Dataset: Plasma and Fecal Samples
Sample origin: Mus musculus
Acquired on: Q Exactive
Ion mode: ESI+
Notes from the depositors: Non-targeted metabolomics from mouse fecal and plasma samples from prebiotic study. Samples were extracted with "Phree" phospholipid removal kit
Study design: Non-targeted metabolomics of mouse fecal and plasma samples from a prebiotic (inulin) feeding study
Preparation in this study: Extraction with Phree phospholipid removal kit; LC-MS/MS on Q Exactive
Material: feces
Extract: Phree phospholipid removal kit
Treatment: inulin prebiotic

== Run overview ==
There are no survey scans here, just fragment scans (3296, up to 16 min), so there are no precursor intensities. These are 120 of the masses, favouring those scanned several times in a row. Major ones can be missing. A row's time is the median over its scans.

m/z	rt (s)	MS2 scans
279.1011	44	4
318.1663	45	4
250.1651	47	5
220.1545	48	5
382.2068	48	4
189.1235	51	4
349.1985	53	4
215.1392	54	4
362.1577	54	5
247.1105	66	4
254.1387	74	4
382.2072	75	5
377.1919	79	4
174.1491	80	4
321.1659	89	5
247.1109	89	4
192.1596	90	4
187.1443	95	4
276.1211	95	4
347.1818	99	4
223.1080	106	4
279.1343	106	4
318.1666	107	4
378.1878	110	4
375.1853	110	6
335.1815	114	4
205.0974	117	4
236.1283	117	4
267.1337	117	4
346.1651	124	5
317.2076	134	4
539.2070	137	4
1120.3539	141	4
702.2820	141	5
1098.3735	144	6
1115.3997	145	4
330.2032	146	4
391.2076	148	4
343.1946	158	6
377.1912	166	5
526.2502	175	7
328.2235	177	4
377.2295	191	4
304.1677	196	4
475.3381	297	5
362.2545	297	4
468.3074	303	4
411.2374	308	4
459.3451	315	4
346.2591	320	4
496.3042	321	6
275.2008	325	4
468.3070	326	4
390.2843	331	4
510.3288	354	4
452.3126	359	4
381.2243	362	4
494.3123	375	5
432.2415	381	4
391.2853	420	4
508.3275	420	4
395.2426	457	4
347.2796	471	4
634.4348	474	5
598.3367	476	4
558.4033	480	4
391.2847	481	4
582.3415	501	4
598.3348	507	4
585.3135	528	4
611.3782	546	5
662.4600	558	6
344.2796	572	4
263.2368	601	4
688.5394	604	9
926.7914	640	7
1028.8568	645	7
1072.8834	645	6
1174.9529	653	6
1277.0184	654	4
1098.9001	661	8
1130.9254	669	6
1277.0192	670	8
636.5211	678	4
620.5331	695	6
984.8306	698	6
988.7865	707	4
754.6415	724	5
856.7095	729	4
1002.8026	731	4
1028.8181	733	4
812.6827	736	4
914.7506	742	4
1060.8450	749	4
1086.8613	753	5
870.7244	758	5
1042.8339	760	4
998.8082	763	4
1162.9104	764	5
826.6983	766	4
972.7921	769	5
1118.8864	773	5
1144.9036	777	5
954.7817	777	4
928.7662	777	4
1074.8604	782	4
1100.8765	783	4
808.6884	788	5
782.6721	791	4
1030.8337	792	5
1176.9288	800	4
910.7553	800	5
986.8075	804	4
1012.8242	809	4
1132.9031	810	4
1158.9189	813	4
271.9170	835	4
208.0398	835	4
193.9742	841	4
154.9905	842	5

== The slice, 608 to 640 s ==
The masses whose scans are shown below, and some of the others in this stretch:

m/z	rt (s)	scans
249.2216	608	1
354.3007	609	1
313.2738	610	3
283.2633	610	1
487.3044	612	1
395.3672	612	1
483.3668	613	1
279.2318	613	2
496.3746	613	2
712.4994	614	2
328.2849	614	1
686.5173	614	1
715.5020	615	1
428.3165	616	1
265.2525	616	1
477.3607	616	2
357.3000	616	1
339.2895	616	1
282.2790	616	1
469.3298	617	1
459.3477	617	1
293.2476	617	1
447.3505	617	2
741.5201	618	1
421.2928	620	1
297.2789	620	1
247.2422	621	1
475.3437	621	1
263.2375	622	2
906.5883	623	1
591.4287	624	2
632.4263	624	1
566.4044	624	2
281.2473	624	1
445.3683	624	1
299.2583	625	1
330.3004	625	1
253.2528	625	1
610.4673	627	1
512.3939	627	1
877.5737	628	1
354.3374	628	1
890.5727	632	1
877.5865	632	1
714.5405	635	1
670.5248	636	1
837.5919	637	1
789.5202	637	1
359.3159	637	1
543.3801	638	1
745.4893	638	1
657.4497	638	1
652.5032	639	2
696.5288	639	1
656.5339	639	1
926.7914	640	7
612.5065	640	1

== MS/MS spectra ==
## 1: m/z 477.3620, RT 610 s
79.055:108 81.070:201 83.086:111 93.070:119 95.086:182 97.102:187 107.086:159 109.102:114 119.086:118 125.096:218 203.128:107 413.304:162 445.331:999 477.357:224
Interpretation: Fragments with one fitting formula: 125.096 C8H13O+, 119.086 C9H11+, 109.102 C8H13+, 107.086 C8H11+, 97.102 C7H13+, 95.086 C7H11+, 93.070 C7H9+, 83.086 C6H11+, 81.070 C6H9+, 79.055 C6H7+. No confident formula. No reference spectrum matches.

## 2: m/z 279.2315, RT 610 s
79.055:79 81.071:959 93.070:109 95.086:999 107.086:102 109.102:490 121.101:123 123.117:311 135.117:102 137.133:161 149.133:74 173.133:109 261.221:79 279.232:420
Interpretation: [M+H]+ of FA 18:3, C18H30O2; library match, given at the level the spectrum supports. The chain is known only by its carbons and double bonds. Belongs to fatty acid.
Annotated peaks:
- 79.055: C6H7+
- 81.071: C6H9+
- 93.070: C7H9+
- 95.086: C7H11+
- 107.086: C8H11+
- 109.102: C8H13+
- 121.101: C9H13+
- 123.117: C9H15+
- 135.117: C10H15+
- 137.133: C10H17+
- 149.133: C11H17+
- 261.221: C18H29O+ loss of H2O
- 279.232: C18H31O2+ precursor

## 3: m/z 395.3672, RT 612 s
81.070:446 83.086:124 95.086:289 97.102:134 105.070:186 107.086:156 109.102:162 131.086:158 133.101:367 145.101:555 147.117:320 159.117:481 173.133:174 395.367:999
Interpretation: Tentative composition C29H47+. Estimated probability 0.88. Likely class: Steroids and steroid derivatives.
Annotated peaks:
- 81.070: C6H9+
- 83.086: C6H11+
- 95.086: C7H11+
- 97.102: C7H13+
- 105.070: C8H9+
- 107.086: C8H11+
- 109.102: C8H13+
- 131.086: C10H11+
- 133.101: C10H13+
- 145.101: C11H13+
- 147.117: C11H15+
- 159.117: C12H15+
- 173.133: C13H17+
- 395.367: C29H47+ precursor
Possible structures (probability):
- Ikshusterol, CCC(CCC(C)C1CCC2C3C(O)C=C4CC(O)CCC4(C)C3CCC12C)C(C)C as [M+H-2H2O]+ (0.19)
- Stigmast-4-ene-3,6-diol, CCC(CCC(C)C1CCC2C3CC(O)C4=CC(O)CCC4(C)C3CCC12C)C(C)C as [M+H-2H2O]+ (0.04)
- CCC(CCC(C)C1CCC2C3C=CC4=CC=CCC4(C)C3CCC12C)C(C)C as [M+H]+ (0.04)
- something else (0.73)

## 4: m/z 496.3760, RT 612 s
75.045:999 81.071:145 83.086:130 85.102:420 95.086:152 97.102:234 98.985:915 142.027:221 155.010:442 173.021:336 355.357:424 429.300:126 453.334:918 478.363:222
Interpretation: A weak lead: LPE O-20:0, C25H54NO6P, [M+H]+. Estimated probability 0.57.
Annotated peaks:
- 75.045: C3H7O2+
- 81.071: C6H9+
- 83.086: C6H11+
- 85.102: C6H13+
- 95.086: C7H11+
- 97.102: C7H13+
- 98.985: H4O4P+
- 142.027: C2H9NO4P+
- 155.010: C3H8O5P+
- 173.021: C3H10O6P+
- 355.357: C23H47O2+
- 453.334: C23H50O6P+ loss of C2H5N

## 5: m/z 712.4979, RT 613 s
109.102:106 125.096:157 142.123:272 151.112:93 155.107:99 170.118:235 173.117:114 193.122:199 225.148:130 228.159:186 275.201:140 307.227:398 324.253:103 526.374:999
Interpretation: Tentative composition C39H70NO10+. Estimated probability 0.87.
Annotated peaks:
- 109.102: C8H13+
- 125.096: C8H13O+
- 142.123: C8H16NO+
- 151.112: C10H15O+
- 155.107: C9H15O2+
- 170.118: C9H16NO2+
- 173.117: C9H17O3+
- 193.122: C12H17O2+
- 225.148: C13H21O3+
- 228.159: C12H22NO3+
- 275.201: C18H27O2+
- 307.227: C19H31O3+
- 324.253: C19H34NO3+
- 526.374: C29H52NO7+

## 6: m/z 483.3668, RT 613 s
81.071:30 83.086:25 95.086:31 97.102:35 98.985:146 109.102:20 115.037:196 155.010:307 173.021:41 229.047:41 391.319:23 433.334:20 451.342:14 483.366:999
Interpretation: Fragments with one fitting formula: 109.102 C8H13+, 97.102 C7H13+, 95.086 C7H11+, 83.086 C6H11+, 81.071 C6H9+. Formula candidates: C26H52NaO6+ 0.22. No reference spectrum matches.

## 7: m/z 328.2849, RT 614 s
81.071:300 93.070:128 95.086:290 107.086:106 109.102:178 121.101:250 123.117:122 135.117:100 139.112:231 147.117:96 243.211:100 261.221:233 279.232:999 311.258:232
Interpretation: C19H38NO3+; most likely C19H34O3 as [M+NH4]+. No structure assigned. Estimated probability 0.91.
Annotated peaks:
- 81.071: C6H9+
- 93.070: C7H9+
- 95.086: C7H11+
- 107.086: C8H11+
- 109.102: C8H13+
- 121.101: C9H13+
- 123.117: C9H15+
- 135.117: C10H15+
- 139.112: C9H15O+
- 147.117: C11H15+
- 243.211: C18H27+
- 261.221: C18H29O+
- 279.232: C18H31O2+
- 311.258: C19H35O3+ loss of NH3

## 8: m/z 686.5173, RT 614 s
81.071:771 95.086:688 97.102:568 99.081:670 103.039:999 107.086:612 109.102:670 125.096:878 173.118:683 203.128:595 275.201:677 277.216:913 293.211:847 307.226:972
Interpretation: Fragments with one fitting formula: 125.096 C8H13O+, 109.102 C8H13+, 107.086 C8H11+, 103.039 C4H7O3+, 99.081 C6H11O+, 97.102 C7H13+, 95.086 C7H11+, 81.071 C6H9+. Formula candidates: C38H72NO9+ 0.24. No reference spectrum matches.

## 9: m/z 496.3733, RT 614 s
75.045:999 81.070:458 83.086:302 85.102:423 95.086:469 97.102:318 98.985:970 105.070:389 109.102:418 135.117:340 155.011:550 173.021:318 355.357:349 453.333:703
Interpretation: A weak lead: LPE O-20:0, C25H54NO6P, [M+H]+. Estimated probability 0.55.
Annotated peaks:
- 75.045: C3H7O2+
- 81.070: C6H9+
- 83.086: C6H11+
- 85.102: C6H13+
- 95.086: C7H11+
- 97.102: C7H13+
- 98.985: H4O4P+
- 105.070: C8H9+
- 109.102: C8H13+
- 135.117: C10H15+
- 155.011: C3H8O5P+
- 173.021: C3H10O6P+
- 355.357: C23H47O2+
- 453.333: C23H50O6P+ loss of C2H5N

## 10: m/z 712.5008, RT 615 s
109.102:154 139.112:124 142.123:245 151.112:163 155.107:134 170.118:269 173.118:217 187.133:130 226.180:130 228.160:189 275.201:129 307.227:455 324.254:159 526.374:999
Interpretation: Tentative composition C39H70NO10+. Estimated probability 0.87.
Annotated peaks:
- 109.102: C8H13+
- 139.112: C9H15O+
- 142.123: C8H16NO+
- 151.112: C10H15O+
- 155.107: C9H15O2+
- 170.118: C9H16NO2+
- 173.118: C9H17O3+
- 187.133: C10H19O3+
- 226.180: C13H24NO2+
- 228.160: C12H22NO3+
- 275.201: C18H27O2+
- 307.227: C19H31O3+
- 324.254: C19H34NO3+
- 526.374: C29H52NO7+

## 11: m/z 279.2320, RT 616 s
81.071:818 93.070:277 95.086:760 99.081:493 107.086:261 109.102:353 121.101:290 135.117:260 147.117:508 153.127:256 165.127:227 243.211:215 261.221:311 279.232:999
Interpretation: The ion is C18H31O2+. Estimated probability 1.00.
Annotated peaks:
- 81.071: C6H9+
- 93.070: C7H9+
- 95.086: C7H11+
- 99.081: C6H11O+
- 107.086: C8H11+
- 109.102: C8H13+
- 121.101: C9H13+
- 135.117: C10H15+
- 147.117: C11H15+
- 153.127: C10H17O+
- 165.127: C11H17O+
- 243.211: C18H27+ loss of 2 H2O
- 261.221: C18H29O+ loss of H2O
- 279.232: C18H31O2+ precursor

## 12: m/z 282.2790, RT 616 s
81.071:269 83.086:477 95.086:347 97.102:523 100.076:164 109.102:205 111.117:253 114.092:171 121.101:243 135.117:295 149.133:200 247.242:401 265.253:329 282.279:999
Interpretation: A weak lead: FA 18:1 amide, C18H35NO, [M+H]+. Estimated probability 0.52.
Annotated peaks:
- 81.071: C6H9+
- 83.086: C6H11+
- 95.086: C7H11+
- 97.102: C7H13+
- 100.076: C5H10NO+
- 109.102: C8H13+
- 111.117: C8H15+
- 114.092: C6H12NO+
- 121.101: C9H13+
- 135.117: C10H15+
- 149.133: C11H17+
- 247.242: C18H31+ loss of H2O + NH3
- 265.253: C18H33O+ loss of NH3
- 282.279: C18H36NO+ precursor

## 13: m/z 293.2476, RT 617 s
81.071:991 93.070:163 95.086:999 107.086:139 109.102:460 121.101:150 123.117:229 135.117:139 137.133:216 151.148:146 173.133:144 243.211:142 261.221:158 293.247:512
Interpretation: C19H33O2+; most likely C19H32O2 as [M+H]+. No structure assigned. Estimated probability 0.93. Likely class: Fatty Acyls.
Annotated peaks:
- 81.071: C6H9+
- 93.070: C7H9+
- 95.086: C7H11+
- 107.086: C8H11+
- 109.102: C8H13+
- 121.101: C9H13+
- 123.117: C9H15+
- 135.117: C10H15+
- 137.133: C10H17+
- 151.148: C11H19+
- 243.211: C18H27+
- 261.221: C18H29O+ loss of CH4O
- 293.247: C19H33O2+ precursor

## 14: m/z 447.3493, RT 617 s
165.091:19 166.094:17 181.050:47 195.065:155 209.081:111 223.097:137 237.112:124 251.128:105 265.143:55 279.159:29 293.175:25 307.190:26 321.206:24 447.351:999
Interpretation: Formula candidates: C28H47O4+ 0.47. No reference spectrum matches.

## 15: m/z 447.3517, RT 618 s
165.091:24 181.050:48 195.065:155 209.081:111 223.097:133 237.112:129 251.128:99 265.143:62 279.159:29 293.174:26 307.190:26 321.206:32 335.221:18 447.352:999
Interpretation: No confident formula. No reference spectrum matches.

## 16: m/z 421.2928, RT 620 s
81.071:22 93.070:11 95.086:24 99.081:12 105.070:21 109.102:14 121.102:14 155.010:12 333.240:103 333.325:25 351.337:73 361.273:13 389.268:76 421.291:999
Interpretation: Neutral losses: CH4O to 389.268, C2H4O2 to 361.273. Fragments with one fitting formula: 121.102 C9H13+, 109.102 C8H13+, 105.070 C8H9+, 99.081 C6H11O+, 95.086 C7H11+, 93.070 C7H9+, 81.071 C6H9+. No confident formula. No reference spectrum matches.

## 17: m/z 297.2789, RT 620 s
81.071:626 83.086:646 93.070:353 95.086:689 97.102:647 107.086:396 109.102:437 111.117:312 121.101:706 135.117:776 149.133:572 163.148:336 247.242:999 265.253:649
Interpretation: C19H37O2+; most likely C19H36O2 as [M+H]+. No structure assigned. Estimated probability 0.84. Likely class: Fatty Acyls.
Annotated peaks:
- 81.071: C6H9+
- 83.086: C6H11+
- 93.070: C7H9+
- 95.086: C7H11+
- 97.102: C7H13+
- 107.086: C8H11+
- 109.102: C8H13+
- 111.117: C8H15+
- 121.101: C9H13+
- 135.117: C10H15+
- 149.133: C11H17+
- 163.148: C12H19+
- 247.242: C18H31+
- 265.253: C18H33O+ loss of CH4O

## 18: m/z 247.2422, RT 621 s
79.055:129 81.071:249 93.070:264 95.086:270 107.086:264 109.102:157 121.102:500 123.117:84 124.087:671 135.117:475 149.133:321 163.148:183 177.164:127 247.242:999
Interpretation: The ion is C18H31+. Estimated probability 1.00.
Annotated peaks:
- 79.055: C6H7+
- 81.071: C6H9+
- 93.070: C7H9+
- 95.086: C7H11+
- 107.086: C8H11+
- 109.102: C8H13+
- 121.102: C9H13+
- 123.117: C9H15+
- 135.117: C10H15+
- 149.133: C11H17+ loss of C7H14
- 163.148: C12H19+ loss of C6H12
- 177.164: C13H21+ loss of C5H10
- 247.242: C18H31+ precursor

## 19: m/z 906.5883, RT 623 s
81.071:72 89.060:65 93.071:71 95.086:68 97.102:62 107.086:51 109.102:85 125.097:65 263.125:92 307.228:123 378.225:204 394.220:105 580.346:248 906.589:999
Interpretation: Fragments with one fitting formula: 125.097 C8H13O+, 109.102 C8H13+, 107.086 C8H11+, 97.102 C7H13+, 95.086 C7H11+, 93.071 C7H9+, 89.060 C4H9O2+, 81.071 C6H9+. Commonly read as 89.060 (polyethylene glycol unit), though other structures fit. No confident formula. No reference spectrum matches.

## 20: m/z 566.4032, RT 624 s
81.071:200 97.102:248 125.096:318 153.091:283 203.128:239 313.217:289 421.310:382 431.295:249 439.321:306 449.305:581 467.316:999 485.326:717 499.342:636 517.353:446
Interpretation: Fragments with one fitting formula: 125.096 C8H13O+, 97.102 C7H13+, 81.071 C6H9+. Formula candidates: C32H56NO7+ 0.25. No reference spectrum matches.

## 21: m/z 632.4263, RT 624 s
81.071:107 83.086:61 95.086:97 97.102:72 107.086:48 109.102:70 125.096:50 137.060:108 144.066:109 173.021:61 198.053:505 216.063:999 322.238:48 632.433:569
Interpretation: Fragments with one fitting formula: 144.066 C6H10NO3+, 109.102 C8H13+, 97.102 C7H13+, 95.086 C7H11+, 83.086 C6H11+, 81.071 C6H9+. Formula candidates: C33H63NO8P+ 0.21; C35H58N3O7+ 0.09. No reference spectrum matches.

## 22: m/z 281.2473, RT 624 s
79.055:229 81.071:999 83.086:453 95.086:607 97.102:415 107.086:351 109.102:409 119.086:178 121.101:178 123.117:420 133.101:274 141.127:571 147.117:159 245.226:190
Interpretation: The ion is C18H33O2+. Estimated probability 1.00.
Annotated peaks:
- 79.055: C6H7+
- 81.071: C6H9+
- 83.086: C6H11+
- 95.086: C7H11+
- 97.102: C7H13+
- 107.086: C8H11+
- 109.102: C8H13+
- 119.086: C9H11+
- 121.101: C9H13+
- 123.117: C9H15+
- 133.101: C10H13+
- 141.127: C9H17O+
- 147.117: C11H15+
- 245.226: C18H29+ loss of 2 H2O

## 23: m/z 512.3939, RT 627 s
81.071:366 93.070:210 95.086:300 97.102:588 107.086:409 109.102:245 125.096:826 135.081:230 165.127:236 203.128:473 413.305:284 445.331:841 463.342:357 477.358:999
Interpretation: C29H54NO6+; most likely C29H50O6 as [M+NH4]+. No structure assigned. A better scan would help confirm this. Estimated probability 0.78.
Annotated peaks:
- 81.071: C6H9+
- 93.070: C7H9+
- 95.086: C7H11+
- 97.102: C7H13+
- 107.086: C8H11+
- 109.102: C8H13+
- 125.096: C8H13O+
- 135.081: C9H11O+
- 165.127: C11H17O+
- 203.128: C10H19O4+
- 413.305: C27H41O3+
- 445.331: C28H45O4+
- 463.342: C28H47O5+
- 477.358: C29H49O5+ loss of H2O + NH3

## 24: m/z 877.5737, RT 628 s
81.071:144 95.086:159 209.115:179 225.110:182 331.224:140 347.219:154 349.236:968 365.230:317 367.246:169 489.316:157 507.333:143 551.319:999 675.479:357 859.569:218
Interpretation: Fragments with one fitting formula: 95.086 C7H11+, 81.071 C6H9+. No confident formula. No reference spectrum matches.

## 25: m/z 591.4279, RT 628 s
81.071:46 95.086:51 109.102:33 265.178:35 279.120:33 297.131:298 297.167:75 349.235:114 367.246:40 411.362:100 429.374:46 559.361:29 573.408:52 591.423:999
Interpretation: Fragments with one fitting formula: 109.102 C8H13+, 95.086 C7H11+, 81.071 C6H9+. No confident formula. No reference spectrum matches.

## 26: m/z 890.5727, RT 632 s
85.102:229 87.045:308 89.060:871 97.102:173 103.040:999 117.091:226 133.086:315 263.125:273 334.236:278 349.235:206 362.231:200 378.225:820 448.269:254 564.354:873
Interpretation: Fragments with one fitting formula: 117.091 C6H13O2+, 103.040 C4H7O3+, 97.102 C7H13+, 89.060 C4H9O2+, 87.045 C4H7O2+, 85.102 C6H13+. Commonly read as 89.060 (polyethylene glycol unit), though other structures fit. No confident formula. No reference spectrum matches.

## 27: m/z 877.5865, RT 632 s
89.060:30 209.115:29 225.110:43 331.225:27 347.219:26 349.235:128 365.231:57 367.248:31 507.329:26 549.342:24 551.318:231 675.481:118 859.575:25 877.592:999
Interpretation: Neutral losses: H2O to 859.575. Fragments with one fitting formula: 89.060 C4H9O2+. No confident formula. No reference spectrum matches.

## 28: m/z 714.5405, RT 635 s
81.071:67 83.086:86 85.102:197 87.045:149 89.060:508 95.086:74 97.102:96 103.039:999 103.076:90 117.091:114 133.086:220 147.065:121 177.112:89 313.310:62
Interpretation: [M+NH4]+ of C36H72O12; a weak lead is CCCCCCCCCCCCCCCCOCCOCCOCCOCCOCCOCCOCCOCCOCCOCC(=O)O or something close to it. Estimated probability 0.52.
Annotated peaks:
- 81.071: C6H9+
- 83.086: C6H11+
- 85.102: C6H13+
- 87.045: C4H7O2+
- 89.060: C4H9O2+
- 95.086: C7H11+
- 97.102: C7H13+
- 103.039: C4H7O3+
- 103.076: C5H11O2+
- 117.091: C6H13O2+
- 133.086: C6H13O3+
- 147.065: C6H11O4+
- 177.112: C8H17O4+
- 313.310: C20H41O2+

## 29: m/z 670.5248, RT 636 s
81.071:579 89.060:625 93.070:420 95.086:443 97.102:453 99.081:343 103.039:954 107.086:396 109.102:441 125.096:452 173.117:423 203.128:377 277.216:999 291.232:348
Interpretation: Formula candidates: C38H72NO8+ 0.84. If right, neutral C38H71NO8, [M+H]+. Assuming C38H72NO8+: assigned ions: 291.232 C19H31O2+, 277.216 C18H29O2+, 203.128 C10H19O4+, 173.117 C9H17O3+, 125.096 C8H13O+, 109.102 C8H13+, 107.086 C8H11+, 103.039 C4H7O3+, 99.081 C6H11O+, 97.102 C7H13+, 95.086 C7H11+, 93.070 C7H9+, 81.071 C6H9+. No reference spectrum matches.

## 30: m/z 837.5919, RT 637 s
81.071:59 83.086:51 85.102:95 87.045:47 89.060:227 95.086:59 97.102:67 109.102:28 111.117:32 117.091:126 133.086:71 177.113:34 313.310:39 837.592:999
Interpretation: C42H86NaO14+; most likely C42H86O14 as [M+Na]+. No structure assigned. This ion alone may not settle the call. Estimated probability 0.83.
Annotated peaks:
- 81.071: C6H9+
- 83.086: C6H11+
- 85.102: C6H13+
- 87.045: C4H7O2+
- 89.060: C4H9O2+
- 95.086: C7H11+
- 97.102: C7H13+
- 109.102: C8H13+
- 111.117: C8H15+
- 117.091: C6H13O2+
- 133.086: C6H13O3+
- 177.113: C8H17O4+
- 313.310: C20H41O2+
- 837.592: C42H86NaO14+ precursor

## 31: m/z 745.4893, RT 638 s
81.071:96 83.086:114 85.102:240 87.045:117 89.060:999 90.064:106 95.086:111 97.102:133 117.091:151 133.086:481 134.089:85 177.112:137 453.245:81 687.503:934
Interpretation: Fragments with one fitting formula: 117.091 C6H13O2+, 97.102 C7H13+, 95.086 C7H11+, 89.060 C4H9O2+, 87.045 C4H7O2+, 85.102 C6H13+, 83.086 C6H11+, 81.071 C6H9+. Commonly read as 89.060 (polyethylene glycol unit), though other structures fit. No confident formula. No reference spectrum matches.

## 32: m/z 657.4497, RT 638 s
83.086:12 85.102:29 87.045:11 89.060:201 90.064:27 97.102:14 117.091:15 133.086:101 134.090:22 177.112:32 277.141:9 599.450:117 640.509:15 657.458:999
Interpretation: Fragments with one fitting formula: 117.091 C6H13O2+, 97.102 C7H13+, 89.060 C4H9O2+, 87.045 C4H7O2+, 85.102 C6H13+, 83.086 C6H11+. Commonly read as 89.060 (polyethylene glycol unit), though other structures fit. No confident formula. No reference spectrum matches.

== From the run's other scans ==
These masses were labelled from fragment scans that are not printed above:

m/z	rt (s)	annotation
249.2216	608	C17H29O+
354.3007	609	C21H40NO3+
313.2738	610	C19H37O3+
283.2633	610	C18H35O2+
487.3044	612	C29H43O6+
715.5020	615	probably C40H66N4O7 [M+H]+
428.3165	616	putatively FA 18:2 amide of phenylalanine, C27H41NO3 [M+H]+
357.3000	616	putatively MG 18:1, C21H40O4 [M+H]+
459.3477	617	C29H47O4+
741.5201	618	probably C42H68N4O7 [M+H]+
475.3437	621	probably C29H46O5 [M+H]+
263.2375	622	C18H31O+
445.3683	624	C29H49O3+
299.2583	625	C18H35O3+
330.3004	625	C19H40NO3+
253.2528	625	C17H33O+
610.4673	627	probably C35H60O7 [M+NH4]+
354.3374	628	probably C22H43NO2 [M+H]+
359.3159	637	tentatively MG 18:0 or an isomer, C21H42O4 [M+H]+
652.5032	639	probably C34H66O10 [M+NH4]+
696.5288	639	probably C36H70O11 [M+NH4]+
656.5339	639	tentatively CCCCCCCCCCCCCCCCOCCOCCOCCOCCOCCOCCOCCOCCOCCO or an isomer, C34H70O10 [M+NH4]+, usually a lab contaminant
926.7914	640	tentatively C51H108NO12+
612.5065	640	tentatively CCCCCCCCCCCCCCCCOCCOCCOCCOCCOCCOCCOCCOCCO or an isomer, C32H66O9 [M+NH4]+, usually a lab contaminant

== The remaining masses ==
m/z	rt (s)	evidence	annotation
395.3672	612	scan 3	tentatively C29H47+
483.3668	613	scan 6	unknown
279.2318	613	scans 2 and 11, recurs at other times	putatively FA 18:3, C18H30O2 [M+H]+ (perhaps background, or a peak's tail)
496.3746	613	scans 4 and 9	tentatively LPE O-20:0, C25H54NO6P [M+H]+
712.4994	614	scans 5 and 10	tentatively C39H70NO10+
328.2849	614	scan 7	probably C19H34O3 [M+NH4]+
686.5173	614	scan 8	unknown
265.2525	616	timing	probably [M+H-NH3]+ of the molecule that gives 282.2790 (tentatively FA 18:1 amide), usually a lab contaminant
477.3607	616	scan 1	unknown
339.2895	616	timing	probably [M+H-H2O]+ of the molecule that gives 357.3000 (putatively MG 18:1)
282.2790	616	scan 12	tentatively FA 18:1 amide, C18H35NO [M+H]+, usually a lab contaminant
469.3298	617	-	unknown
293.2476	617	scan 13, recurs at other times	probably C19H32O2 [M+H]+ (perhaps background, or a peak's tail)
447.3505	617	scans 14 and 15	unknown
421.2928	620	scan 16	unknown
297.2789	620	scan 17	probably C19H36O2 [M+H]+
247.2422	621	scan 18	C18H31+
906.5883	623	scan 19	unknown
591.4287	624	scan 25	unknown
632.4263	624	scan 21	unknown
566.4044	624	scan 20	unknown
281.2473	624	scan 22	C18H33O2+
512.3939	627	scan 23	probably C29H50O6 [M+NH4]+
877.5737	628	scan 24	unknown
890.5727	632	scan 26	unknown
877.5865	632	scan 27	unknown
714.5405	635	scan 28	tentatively CCCCCCCCCCCCCCCCOCCOCCOCCOCCOCCOCCOCCOCCOCCOCC(=O)O or an isomer, C36H72O12 [M+NH4]+, usually a lab contaminant
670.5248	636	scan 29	unknown
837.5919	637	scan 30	probably C42H86O14 [M+Na]+
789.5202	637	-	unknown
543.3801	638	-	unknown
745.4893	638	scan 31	unknown
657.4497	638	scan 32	unknown

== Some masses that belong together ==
- At 616 s, 2 masses probably come from one molecule, putatively MG 18:1 (C21H40O4): 357.3000 [M+H]+ and 339.2895 [M+H-H2O]+.
- At 616 s, 2 masses probably come from one molecule, tentatively FA 18:1 amide (C18H35NO), usually a lab contaminant: 282.2790 [M+H]+ and 265.2525 [M+H-NH3]+.